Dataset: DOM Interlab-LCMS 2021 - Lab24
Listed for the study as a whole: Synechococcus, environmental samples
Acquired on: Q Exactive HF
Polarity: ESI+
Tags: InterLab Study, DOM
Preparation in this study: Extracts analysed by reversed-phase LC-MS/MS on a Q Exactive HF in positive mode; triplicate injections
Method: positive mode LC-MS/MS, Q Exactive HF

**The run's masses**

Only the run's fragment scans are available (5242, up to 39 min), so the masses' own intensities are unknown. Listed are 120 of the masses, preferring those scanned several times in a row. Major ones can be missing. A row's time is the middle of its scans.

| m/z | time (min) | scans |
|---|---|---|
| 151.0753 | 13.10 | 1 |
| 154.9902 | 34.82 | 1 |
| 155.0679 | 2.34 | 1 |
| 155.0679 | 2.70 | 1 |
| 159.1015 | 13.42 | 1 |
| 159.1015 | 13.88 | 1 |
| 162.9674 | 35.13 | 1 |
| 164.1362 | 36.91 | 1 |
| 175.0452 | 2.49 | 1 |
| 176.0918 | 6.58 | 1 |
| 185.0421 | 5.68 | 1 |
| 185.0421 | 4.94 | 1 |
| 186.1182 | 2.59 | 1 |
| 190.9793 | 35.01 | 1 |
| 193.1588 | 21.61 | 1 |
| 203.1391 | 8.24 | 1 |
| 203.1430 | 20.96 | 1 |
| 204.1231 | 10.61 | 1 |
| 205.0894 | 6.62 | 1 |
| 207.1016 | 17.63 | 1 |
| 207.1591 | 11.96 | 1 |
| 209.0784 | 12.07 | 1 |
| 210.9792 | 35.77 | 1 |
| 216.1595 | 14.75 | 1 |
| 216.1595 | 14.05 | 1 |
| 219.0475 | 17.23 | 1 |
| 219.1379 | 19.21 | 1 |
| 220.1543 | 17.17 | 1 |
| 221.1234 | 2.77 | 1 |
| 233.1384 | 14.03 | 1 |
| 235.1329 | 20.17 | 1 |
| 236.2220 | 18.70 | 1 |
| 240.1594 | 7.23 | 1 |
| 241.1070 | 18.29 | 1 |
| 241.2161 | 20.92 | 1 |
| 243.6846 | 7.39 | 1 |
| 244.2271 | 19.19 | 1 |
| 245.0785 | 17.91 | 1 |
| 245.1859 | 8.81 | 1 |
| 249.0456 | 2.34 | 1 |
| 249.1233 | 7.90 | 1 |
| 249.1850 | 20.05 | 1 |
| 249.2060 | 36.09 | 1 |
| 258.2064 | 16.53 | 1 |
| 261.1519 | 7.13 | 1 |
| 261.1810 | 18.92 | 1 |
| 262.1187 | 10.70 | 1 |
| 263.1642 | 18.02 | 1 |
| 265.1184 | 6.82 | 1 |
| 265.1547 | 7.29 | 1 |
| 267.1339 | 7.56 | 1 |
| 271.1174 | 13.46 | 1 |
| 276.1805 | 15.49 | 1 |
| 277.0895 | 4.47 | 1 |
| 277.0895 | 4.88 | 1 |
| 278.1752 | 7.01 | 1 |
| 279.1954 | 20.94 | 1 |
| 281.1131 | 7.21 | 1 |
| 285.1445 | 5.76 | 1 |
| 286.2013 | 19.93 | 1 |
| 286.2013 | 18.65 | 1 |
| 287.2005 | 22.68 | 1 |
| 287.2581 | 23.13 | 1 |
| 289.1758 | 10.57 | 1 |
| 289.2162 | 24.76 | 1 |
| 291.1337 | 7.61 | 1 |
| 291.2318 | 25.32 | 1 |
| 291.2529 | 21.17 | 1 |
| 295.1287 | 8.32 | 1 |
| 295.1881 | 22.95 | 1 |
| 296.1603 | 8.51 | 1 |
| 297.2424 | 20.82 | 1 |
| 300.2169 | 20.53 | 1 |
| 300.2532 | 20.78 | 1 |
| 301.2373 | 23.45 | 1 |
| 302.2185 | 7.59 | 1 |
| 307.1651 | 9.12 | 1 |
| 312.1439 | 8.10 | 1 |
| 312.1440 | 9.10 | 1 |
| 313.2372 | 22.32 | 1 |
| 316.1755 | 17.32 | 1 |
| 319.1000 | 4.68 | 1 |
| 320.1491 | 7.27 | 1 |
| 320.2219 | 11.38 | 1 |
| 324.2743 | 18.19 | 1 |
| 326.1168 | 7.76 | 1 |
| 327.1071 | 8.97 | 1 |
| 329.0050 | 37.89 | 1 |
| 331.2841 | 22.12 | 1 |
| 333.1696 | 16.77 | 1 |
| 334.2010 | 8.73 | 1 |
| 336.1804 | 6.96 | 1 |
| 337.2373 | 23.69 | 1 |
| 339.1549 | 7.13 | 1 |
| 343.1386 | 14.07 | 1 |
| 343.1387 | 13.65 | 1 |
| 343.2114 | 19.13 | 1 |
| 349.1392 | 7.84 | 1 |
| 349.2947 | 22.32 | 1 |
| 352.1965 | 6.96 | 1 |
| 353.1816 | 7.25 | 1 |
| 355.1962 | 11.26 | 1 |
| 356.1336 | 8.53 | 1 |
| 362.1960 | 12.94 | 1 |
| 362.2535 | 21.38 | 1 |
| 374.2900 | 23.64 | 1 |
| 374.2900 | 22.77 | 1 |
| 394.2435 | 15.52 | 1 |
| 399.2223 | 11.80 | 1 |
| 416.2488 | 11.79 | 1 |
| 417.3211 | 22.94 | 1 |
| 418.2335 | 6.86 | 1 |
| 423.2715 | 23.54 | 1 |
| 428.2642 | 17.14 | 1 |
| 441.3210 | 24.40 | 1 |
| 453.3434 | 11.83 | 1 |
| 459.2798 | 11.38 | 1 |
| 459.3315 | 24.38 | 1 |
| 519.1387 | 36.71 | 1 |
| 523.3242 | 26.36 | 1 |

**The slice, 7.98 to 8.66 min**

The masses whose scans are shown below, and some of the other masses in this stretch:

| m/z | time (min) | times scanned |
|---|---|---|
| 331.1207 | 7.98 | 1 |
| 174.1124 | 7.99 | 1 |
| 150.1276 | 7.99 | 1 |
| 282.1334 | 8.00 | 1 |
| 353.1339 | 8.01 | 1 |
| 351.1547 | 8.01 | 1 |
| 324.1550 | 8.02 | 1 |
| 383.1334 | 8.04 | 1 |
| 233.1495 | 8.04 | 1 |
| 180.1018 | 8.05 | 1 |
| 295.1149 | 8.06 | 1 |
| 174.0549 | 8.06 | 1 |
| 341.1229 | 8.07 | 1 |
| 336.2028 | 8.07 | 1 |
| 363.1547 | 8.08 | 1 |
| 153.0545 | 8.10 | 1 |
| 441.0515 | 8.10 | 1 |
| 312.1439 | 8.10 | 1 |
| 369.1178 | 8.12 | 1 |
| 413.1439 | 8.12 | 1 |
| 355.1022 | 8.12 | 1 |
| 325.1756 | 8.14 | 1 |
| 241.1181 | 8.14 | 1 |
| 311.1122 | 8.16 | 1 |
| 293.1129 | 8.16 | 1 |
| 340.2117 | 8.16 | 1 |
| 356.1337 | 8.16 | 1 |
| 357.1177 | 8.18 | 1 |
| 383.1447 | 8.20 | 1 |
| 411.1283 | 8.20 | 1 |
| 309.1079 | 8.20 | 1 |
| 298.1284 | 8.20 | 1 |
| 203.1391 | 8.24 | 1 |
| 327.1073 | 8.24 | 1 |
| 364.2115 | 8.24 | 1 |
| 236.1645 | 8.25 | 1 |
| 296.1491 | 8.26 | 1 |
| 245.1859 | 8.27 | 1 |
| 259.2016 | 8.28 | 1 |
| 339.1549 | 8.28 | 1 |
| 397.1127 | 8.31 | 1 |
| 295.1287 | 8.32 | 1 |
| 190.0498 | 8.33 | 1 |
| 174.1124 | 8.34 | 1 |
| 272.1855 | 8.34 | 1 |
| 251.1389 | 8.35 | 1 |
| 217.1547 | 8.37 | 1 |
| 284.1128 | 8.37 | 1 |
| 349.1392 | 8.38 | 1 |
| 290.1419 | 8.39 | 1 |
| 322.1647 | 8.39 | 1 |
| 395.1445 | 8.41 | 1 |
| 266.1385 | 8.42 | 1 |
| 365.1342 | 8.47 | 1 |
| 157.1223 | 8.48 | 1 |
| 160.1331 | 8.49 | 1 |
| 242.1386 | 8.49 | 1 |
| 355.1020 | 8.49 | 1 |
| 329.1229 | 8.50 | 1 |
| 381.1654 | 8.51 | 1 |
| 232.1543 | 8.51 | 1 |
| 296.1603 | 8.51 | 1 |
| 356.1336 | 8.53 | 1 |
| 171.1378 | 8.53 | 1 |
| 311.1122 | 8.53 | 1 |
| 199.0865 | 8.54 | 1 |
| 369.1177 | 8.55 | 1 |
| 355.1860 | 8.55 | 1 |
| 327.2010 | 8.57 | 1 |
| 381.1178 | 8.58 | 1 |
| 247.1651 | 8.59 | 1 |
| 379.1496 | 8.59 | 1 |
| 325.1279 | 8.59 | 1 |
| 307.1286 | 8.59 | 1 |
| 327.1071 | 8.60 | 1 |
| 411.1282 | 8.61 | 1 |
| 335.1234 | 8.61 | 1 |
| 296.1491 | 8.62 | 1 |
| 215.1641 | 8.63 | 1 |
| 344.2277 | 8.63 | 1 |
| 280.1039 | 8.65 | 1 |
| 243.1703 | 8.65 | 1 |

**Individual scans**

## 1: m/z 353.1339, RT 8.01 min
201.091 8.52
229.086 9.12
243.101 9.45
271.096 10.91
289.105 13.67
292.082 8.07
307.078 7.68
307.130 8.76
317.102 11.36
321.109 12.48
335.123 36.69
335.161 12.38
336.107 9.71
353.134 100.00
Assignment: Precursor loses NH3 to 336.107, H2O to 335.123, CH4O to 321.109. No confident formula. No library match.

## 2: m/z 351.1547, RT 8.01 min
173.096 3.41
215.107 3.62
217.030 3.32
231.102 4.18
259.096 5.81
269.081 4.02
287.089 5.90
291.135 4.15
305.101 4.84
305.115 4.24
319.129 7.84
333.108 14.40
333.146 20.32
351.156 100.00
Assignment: Tentative composition C17H23N2O6+. Confidence 0.75.
Peak formulas, by exact mass:
  351.156 = C17H23N2O6+ (precursor)
  319.129 = C16H19N2O5+
  305.101 = C16H17O6+
  269.081 = C16H13O4+
  259.096 = C15H15O4+
  231.102 = C14H15O3+
  215.107 = C14H15O2+
  173.096 = C12H13O+

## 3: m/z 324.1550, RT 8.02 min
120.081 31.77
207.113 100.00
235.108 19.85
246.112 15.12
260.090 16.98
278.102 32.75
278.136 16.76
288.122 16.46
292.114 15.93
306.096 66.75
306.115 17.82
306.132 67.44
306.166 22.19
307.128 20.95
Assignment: Tentative composition C15H22N3O5+.

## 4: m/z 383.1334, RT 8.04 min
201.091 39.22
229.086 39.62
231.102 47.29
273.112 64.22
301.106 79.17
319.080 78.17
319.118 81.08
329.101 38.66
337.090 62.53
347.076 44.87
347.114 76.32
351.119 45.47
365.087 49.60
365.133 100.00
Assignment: Likely formula C18H22O9 ([M+H]+, ion C18H23O9+). Confidence 0.88.
Peak formulas, by exact mass:
  319.118 = C17H19O6+
  301.106 = C17H17O5+
  273.112 = C16H17O4+
  231.102 = C14H15O3+
  229.086 = C14H13O3+
  201.091 = C13H13O2+

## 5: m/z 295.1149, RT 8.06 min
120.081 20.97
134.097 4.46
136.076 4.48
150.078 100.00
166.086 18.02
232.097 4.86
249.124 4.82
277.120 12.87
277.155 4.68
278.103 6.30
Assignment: Likely formula C11H14N6O4 ([M+H]+, ion C11H15N6O4+). This scan alone may not settle the call. Confidence 0.92.
Peak formulas, by exact mass:
  150.078 = C6H8N5+
  136.076 = C8H10NO+
  120.081 = C8H10N+
Structure candidates for C11H14N6O4 [M+H]+, most likely first:
  COC(=O)C(NC(=O)Nc1ncnc2nc[nH]c12)C(C)O (in silico), p=0.19
  other, p=0.81

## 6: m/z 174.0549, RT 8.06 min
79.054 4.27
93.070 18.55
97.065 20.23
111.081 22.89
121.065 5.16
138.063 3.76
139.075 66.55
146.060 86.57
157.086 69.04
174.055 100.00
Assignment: [M+H]+ of C10H7NO2; a weak lead is 2-quinolinecarboxylic acid, O=C(O)c1ccc2ccccc2n1 or something close to it. Some main peaks are unassigned, so the spectrum may be mixed.

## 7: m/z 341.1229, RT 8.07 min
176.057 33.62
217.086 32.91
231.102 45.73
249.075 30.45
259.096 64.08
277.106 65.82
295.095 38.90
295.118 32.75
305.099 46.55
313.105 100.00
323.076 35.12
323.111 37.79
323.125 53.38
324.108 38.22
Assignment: Likely formula C16H20O8 ([M+H]+, ion C16H21O8+). Confidence 0.86.
Peak formulas, by exact mass:
  295.118 = C15H19O6+
  259.096 = C15H15O4+
  249.075 = C13H13O5+
  231.102 = C14H15O3+
  217.086 = C13H13O3+

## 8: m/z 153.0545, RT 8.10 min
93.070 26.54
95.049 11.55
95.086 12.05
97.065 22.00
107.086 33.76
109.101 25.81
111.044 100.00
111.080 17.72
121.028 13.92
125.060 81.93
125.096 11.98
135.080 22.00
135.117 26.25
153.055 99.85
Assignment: Likely formula C8H8O3 ([M+H]+, ion C8H9O3+). Confidence 0.75.
Peak formulas, by exact mass:
  153.055 = C8H9O3+ (precursor)
  125.060 = C7H9O2+
  121.028 = C7H5O2+
  111.044 = C6H7O2+
  97.065 = C6H9O+
  95.049 = C6H7O+

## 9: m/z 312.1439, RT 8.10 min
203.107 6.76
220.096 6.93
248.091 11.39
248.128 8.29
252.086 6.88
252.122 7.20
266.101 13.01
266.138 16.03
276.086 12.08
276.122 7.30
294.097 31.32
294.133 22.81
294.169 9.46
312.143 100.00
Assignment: Likely formula C15H21NO6 ([M+H]+, ion C15H22NO6+).

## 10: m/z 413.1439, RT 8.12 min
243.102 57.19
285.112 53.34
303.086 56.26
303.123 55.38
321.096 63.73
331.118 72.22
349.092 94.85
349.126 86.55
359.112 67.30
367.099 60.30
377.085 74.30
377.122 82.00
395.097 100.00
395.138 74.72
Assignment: Likely formula C19H24O10 ([M+H]+, ion C19H25O10+). Confidence 0.82.
Peak formulas, by exact mass:
  377.122 = C19H21O8+
  359.112 = C19H19O7+
  349.092 = C17H17O8+
  331.118 = C18H19O6+
  303.123 = C17H19O5+
  303.086 = C16H15O6+
  285.112 = C17H17O4+
  243.102 = C15H15O3+

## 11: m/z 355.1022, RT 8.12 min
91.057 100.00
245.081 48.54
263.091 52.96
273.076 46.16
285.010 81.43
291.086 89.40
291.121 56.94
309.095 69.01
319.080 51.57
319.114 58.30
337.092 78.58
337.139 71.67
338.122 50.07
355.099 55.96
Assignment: Precursor loses H2O to 337.092, CH2O2 + H2O to 291.086. No confident formula. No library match.

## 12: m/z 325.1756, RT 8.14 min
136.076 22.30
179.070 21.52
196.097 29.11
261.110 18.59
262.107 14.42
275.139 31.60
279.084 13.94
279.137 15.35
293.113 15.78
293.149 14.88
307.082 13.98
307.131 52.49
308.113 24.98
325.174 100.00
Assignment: Probably not a sample metabolite as such: calcium adduct ion, CaC10H29N4O5+. Confidence 0.58.

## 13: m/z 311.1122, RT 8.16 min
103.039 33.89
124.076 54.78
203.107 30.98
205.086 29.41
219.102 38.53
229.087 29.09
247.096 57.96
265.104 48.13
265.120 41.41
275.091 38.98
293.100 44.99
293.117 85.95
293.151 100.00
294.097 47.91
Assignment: Likely formula C15H18O7 ([M+H]+, ion C15H19O7+).

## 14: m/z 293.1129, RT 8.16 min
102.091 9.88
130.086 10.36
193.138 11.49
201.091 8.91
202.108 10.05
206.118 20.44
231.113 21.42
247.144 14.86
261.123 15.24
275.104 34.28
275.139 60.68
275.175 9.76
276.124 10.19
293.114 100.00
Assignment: Tentative composition C14H17N2O5+.

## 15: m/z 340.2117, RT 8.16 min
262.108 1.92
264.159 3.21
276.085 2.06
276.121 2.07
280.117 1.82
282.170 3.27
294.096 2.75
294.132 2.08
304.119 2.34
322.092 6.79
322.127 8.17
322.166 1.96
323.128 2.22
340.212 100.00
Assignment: Tentative composition C18H30NO5+. This scan alone may not settle the call.

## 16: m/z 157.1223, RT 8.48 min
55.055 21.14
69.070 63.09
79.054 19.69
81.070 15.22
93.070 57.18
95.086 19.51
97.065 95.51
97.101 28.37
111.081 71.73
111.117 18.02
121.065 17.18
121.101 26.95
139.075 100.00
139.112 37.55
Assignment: Likely formula C9H16O2 ([M+H]+, ion C9H17O2+). Confidence 0.98.
Peak formulas, by exact mass:
  139.112 = C9H15O+
  121.101 = C9H13+
  111.117 = C8H15+
  111.081 = C7H11O+
  97.101 = C7H13+
  97.065 = C6H9O+
  95.086 = C7H11+
  93.070 = C7H9+
  81.070 = C6H9+
  79.054 = C6H7+
  69.070 = C5H9+
  55.055 = C4H7+

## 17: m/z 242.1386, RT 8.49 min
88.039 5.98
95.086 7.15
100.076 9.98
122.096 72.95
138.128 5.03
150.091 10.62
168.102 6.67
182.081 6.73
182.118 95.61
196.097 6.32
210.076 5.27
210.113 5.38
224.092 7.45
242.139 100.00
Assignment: Tentatively C=C(C)C1CNC(C(=O)OC)C1CC(=O)OC (C12H19NO4, [M+H]+). Confidence 0.61.
Peak formulas, by exact mass:
  242.139 = C12H20NO4+ (precursor)
  210.113 = C11H16NO3+
  196.097 = C10H14NO3+
  182.118 = C10H16NO2+
  182.081 = C9H12NO3+
  168.102 = C9H14NO2+
  150.091 = C9H12NO+
  138.128 = C9H16N+
  122.096 = C8H12N+
  100.076 = C5H10NO+
  95.086 = C7H11+
  88.039 = C3H6NO2+
Structure candidates for C12H19NO4 [M+H]+, most likely first:
  C=C(C)C1CNC(C(=O)OC)C1CC(=O)OC, p=0.61
  other, p=0.39

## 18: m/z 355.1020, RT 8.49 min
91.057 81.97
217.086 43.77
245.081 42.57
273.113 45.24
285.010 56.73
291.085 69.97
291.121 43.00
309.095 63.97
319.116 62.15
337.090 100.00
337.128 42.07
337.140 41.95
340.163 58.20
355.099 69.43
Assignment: Precursor loses CH2O2 + H2O to 291.085. No confident formula. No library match.

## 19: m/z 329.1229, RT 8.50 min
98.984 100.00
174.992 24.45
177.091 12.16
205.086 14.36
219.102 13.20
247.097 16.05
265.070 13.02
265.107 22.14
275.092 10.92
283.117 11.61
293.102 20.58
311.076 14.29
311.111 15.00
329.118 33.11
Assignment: Likely formula C15H20O8 ([M+H]+, ion C15H21O8+).

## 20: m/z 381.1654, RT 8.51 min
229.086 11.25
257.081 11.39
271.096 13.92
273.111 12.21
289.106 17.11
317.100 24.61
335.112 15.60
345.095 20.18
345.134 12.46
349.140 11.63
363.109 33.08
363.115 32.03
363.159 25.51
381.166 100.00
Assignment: Precursor loses CH4O to 349.140. No confident formula. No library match.

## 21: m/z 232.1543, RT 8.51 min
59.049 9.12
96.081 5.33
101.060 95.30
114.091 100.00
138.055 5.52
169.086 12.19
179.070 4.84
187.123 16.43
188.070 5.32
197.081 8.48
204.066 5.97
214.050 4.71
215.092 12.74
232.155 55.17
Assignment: Low-mass fragments fit 114.091 C6H12NO+, 101.060 C5H9O2+, 96.081 C6H10N+, 59.049 C3H7O+. Ranked ion formulas (unconfirmed): C11H22NO4+ 0.34. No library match. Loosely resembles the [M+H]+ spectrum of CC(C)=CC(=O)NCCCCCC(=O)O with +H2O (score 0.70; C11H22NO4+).

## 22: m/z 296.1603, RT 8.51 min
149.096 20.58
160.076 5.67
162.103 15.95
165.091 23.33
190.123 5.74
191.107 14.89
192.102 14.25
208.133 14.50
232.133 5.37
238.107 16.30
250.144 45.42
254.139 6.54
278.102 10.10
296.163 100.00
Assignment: Ranked ion formulas (unconfirmed): C14H22N3O4+ 0.63. Top candidate: [M+H]+ of C14H21N3O4. Under C14H22N3O4+: fragments: 254.139 C13H20NO4+, 238.107 C12H16NO4+, 208.133 C12H18NO2+, 192.102 C11H14NO2+, 191.107 C12H15O2+, 190.123 C12H16NO+, 165.091 C10H13O2+, 162.103 C9H12N3+, 160.076 C10H10NO+, 149.096 C10H13O+. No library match.

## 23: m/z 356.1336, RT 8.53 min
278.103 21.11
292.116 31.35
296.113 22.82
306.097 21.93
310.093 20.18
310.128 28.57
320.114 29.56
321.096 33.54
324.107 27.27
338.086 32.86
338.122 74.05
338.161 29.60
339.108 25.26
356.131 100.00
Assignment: Precursor loses CH4O to 324.107, H2O + NH3 to 321.096, 2 H2O to 320.114, CH2O2 to 310.128. No confident formula. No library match.

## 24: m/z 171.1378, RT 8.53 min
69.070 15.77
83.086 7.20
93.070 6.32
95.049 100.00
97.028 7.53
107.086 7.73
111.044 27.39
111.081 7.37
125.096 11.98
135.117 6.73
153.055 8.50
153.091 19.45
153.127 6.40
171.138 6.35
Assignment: Likely formula C10H18O2 ([M+H]+, ion C10H19O2+). Some main peaks are unassigned, so the spectrum may be mixed.

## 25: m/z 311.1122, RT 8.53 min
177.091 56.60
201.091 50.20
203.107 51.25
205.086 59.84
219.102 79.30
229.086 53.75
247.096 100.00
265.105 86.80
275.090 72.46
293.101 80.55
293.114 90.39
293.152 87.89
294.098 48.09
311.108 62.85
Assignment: Likely formula C15H18O7 ([M+H]+, ion C15H19O7+). Confidence 0.74.
Peak formulas, by exact mass:
  247.096 = C14H15O4+
  229.086 = C14H13O3+
  219.102 = C13H15O3+
  205.086 = C12H13O3+
  203.107 = C13H15O2+
  201.091 = C13H13O2+
  177.091 = C11H13O2+

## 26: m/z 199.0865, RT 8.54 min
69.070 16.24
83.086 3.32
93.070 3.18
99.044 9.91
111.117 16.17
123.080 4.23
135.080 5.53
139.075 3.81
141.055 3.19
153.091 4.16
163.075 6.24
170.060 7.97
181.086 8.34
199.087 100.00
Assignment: Likely formula C12H10N2O ([M+H]+, ion C12H11N2O+).

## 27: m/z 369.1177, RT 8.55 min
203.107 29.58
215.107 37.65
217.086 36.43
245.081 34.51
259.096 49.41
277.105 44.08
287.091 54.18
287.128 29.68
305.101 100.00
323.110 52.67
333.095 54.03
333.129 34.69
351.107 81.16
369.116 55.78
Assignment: Likely formula C17H20O9 ([M+H]+, ion C17H21O9+). Confidence 0.76.
Peak formulas, by exact mass:
  369.116 = C17H21O9+ (precursor)
  351.107 = C17H19O8+
  287.091 = C16H15O5+
  259.096 = C15H15O4+
  245.081 = C14H13O4+
  217.086 = C13H13O3+
  215.107 = C14H15O2+
  203.107 = C13H15O2+

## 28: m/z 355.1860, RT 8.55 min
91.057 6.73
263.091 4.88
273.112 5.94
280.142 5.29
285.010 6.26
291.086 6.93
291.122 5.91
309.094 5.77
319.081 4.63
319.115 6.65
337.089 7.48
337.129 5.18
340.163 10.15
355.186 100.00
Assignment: No confident formula. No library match.

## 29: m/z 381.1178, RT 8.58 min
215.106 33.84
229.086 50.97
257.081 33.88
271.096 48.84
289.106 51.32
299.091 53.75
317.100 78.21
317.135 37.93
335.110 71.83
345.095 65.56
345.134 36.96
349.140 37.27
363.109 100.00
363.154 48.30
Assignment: Tentative composition C18H21O9+. This scan alone may not settle the call. Confidence 0.80.
Peak formulas, by exact mass:
  363.109 = C18H19O8+
  299.091 = C17H15O5+
  271.096 = C16H15O4+
  257.081 = C15H13O4+
  229.086 = C14H13O3+
  215.106 = C14H15O2+

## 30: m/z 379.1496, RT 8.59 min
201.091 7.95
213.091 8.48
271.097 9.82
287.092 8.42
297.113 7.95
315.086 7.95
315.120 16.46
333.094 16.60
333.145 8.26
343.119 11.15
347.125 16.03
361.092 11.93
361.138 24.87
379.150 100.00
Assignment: Precursor loses H2O to 361.138, CH4O to 347.125, CH2O2 to 333.145. No confident formula. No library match.

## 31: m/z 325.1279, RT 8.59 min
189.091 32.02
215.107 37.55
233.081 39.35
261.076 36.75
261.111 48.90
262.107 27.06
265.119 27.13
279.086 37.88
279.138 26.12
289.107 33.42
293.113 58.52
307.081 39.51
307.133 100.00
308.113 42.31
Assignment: Precursor loses 2 H2O to 289.107, C2H6O to 279.086. No confident formula. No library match.

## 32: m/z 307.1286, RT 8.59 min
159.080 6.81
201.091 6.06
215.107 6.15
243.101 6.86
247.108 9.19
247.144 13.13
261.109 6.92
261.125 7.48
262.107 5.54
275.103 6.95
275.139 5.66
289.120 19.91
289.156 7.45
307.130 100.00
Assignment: Tentative composition C15H19N2O5+. Confidence 0.81.
Peak formulas, by exact mass:
  307.130 = C15H19N2O5+ (precursor)
  275.103 = C14H15N2O4+
  262.107 = C14H16NO4+
  247.108 = C13H15N2O3+
  215.107 = C14H15O2+
  201.091 = C13H13O2+
  159.080 = C11H11O+

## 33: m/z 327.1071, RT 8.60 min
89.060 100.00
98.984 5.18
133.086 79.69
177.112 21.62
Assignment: Likely formula C15H18O8 ([M+H]+, ion C15H19O8+). This scan alone may not settle the call. Confidence 0.83.
Peak formulas, by exact mass:
  133.086 = C6H13O3+
  89.060 = C4H9O2+

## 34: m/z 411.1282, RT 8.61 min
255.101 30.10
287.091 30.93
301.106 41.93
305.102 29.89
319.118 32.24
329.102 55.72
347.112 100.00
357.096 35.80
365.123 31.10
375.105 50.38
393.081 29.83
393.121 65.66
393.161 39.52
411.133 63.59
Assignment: Likely formula C19H22O10 ([M+H]+, ion C19H23O10+). Confidence 0.87.
Peak formulas, by exact mass:
  411.133 = C19H23O10+ (precursor)
  365.123 = C18H21O8+
  357.096 = C19H17O7+
  347.112 = C18H19O7+
  329.102 = C18H17O6+
  319.118 = C17H19O6+
  305.102 = C16H17O6+
  287.091 = C16H15O5+
  255.101 = C16H15O3+

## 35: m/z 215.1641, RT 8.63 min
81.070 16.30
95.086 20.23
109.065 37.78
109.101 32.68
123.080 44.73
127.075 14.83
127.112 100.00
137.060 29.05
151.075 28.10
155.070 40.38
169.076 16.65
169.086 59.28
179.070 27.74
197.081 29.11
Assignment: Likely formula C12H22O3 ([M+H]+, ion C12H23O3+).

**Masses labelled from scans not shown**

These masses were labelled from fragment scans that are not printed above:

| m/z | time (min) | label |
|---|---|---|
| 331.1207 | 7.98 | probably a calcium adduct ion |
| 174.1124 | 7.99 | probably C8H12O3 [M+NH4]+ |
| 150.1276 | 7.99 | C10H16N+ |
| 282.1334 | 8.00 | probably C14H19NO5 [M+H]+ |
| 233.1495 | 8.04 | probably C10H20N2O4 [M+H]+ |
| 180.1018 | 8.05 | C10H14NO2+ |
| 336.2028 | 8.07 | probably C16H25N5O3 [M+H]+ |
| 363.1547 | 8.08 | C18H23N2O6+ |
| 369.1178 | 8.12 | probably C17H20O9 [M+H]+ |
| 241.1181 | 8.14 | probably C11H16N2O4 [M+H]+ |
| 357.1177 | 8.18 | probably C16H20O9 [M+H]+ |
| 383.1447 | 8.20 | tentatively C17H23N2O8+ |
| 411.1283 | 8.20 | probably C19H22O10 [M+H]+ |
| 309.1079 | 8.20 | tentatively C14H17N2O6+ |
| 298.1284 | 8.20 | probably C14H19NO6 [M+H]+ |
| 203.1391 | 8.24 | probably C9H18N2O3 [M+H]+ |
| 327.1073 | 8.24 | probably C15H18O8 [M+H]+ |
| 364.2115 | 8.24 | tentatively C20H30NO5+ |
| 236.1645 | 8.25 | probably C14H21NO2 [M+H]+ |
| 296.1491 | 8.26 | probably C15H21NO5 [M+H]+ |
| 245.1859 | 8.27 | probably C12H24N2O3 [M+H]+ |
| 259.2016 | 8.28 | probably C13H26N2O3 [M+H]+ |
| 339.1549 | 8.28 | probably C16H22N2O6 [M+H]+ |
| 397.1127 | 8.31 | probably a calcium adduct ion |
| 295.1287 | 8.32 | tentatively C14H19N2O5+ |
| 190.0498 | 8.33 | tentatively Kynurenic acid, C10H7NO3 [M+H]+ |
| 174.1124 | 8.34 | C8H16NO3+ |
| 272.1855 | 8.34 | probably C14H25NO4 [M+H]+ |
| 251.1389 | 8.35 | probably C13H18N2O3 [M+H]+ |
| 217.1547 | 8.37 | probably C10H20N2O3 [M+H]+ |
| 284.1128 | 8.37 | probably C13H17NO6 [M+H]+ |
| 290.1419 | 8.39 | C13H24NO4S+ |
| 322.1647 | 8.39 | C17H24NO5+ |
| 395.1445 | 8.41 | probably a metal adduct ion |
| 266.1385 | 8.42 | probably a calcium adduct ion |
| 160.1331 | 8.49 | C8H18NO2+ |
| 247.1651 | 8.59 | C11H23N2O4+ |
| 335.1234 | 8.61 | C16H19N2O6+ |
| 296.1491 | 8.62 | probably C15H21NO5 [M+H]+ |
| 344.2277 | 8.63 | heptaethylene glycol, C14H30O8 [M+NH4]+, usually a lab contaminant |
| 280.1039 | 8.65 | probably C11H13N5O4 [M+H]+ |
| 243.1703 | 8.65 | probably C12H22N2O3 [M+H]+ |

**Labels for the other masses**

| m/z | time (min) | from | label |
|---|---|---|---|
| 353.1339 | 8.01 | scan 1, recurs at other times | unknown (perhaps background, or a peak's tail) |
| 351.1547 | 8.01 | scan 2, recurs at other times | tentatively C17H23N2O6+ (perhaps background, or a peak's tail) |
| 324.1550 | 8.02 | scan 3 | tentatively C15H22N3O5+ |
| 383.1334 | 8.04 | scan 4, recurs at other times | probably C18H22O9 [M+H]+ (perhaps background, or a peak's tail) |
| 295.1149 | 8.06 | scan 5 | probably C11H14N6O4 [M+H]+ |
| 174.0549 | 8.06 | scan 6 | tentatively 2-quinolinecarboxylic acid or an isomer, C10H7NO2 [M+H]+ (the spectrum may be mixed) |
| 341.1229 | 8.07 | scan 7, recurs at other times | probably C16H20O8 [M+H]+ (perhaps background, or a peak's tail) |
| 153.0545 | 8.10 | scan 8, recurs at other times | probably C8H8O3 [M+H]+ (perhaps background, or a peak's tail) |
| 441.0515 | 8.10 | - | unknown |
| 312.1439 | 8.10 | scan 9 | probably C15H21NO6 [M+H]+ |
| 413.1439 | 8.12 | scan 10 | probably C19H24O10 [M+H]+ |
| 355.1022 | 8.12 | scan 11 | unknown |
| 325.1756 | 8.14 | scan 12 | probably a calcium adduct ion |
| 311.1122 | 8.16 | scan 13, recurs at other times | probably C15H18O7 [M+H]+ (perhaps background, or a peak's tail) |
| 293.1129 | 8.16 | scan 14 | tentatively C14H17N2O5+ |
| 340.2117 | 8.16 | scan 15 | tentatively C18H30NO5+ |
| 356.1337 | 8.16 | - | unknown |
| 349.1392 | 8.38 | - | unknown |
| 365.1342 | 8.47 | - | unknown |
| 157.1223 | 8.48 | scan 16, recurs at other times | probably C9H16O2 [M+H]+ (perhaps background, or a peak's tail) |
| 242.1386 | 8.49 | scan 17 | tentatively C=C(C)C1CNC(C(=O)OC)C1CC(=O)OC, C12H19NO4 [M+H]+ |
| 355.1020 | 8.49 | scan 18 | unknown |
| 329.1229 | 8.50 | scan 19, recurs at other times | probably C15H20O8 [M+H]+ (perhaps background, or a peak's tail) |
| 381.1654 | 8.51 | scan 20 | unknown |
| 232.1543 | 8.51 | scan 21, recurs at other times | unknown (perhaps background, or a peak's tail) |
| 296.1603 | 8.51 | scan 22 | unknown |
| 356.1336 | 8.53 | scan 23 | unknown |
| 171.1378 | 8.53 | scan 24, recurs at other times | probably C10H18O2 [M+H]+ (the spectrum may be mixed) (perhaps background, or a peak's tail) |
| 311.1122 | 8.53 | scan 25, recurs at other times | probably C15H18O7 [M+H]+ (perhaps background, or a peak's tail) |
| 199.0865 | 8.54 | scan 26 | probably C12H10N2O [M+H]+ |
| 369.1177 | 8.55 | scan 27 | probably C17H20O9 [M+H]+ |
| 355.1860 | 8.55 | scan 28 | unknown |
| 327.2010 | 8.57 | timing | probably [M+H]+ of the molecule that gives 344.2277 (heptaethylene glycol), usually a lab contaminant |
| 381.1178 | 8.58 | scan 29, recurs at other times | tentatively C18H21O9+ (perhaps background, or a peak's tail) |
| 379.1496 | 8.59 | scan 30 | unknown |
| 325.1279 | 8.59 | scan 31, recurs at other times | unknown (perhaps background, or a peak's tail) |
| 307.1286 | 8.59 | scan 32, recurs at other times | tentatively C15H19N2O5+ (perhaps background, or a peak's tail) |
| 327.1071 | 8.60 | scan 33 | probably C15H18O8 [M+H]+ |
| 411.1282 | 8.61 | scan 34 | probably C19H22O10 [M+H]+ |
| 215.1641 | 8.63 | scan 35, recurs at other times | probably C12H22O3 [M+H]+ (perhaps background, or a peak's tail) |

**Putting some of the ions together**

- At 8.63 min, 2 masses probably come from one molecule, heptaethylene glycol (C14H30O8), usually a lab contaminant: 344.2277 [M+NH4]+ and 327.2010 [M+H]+.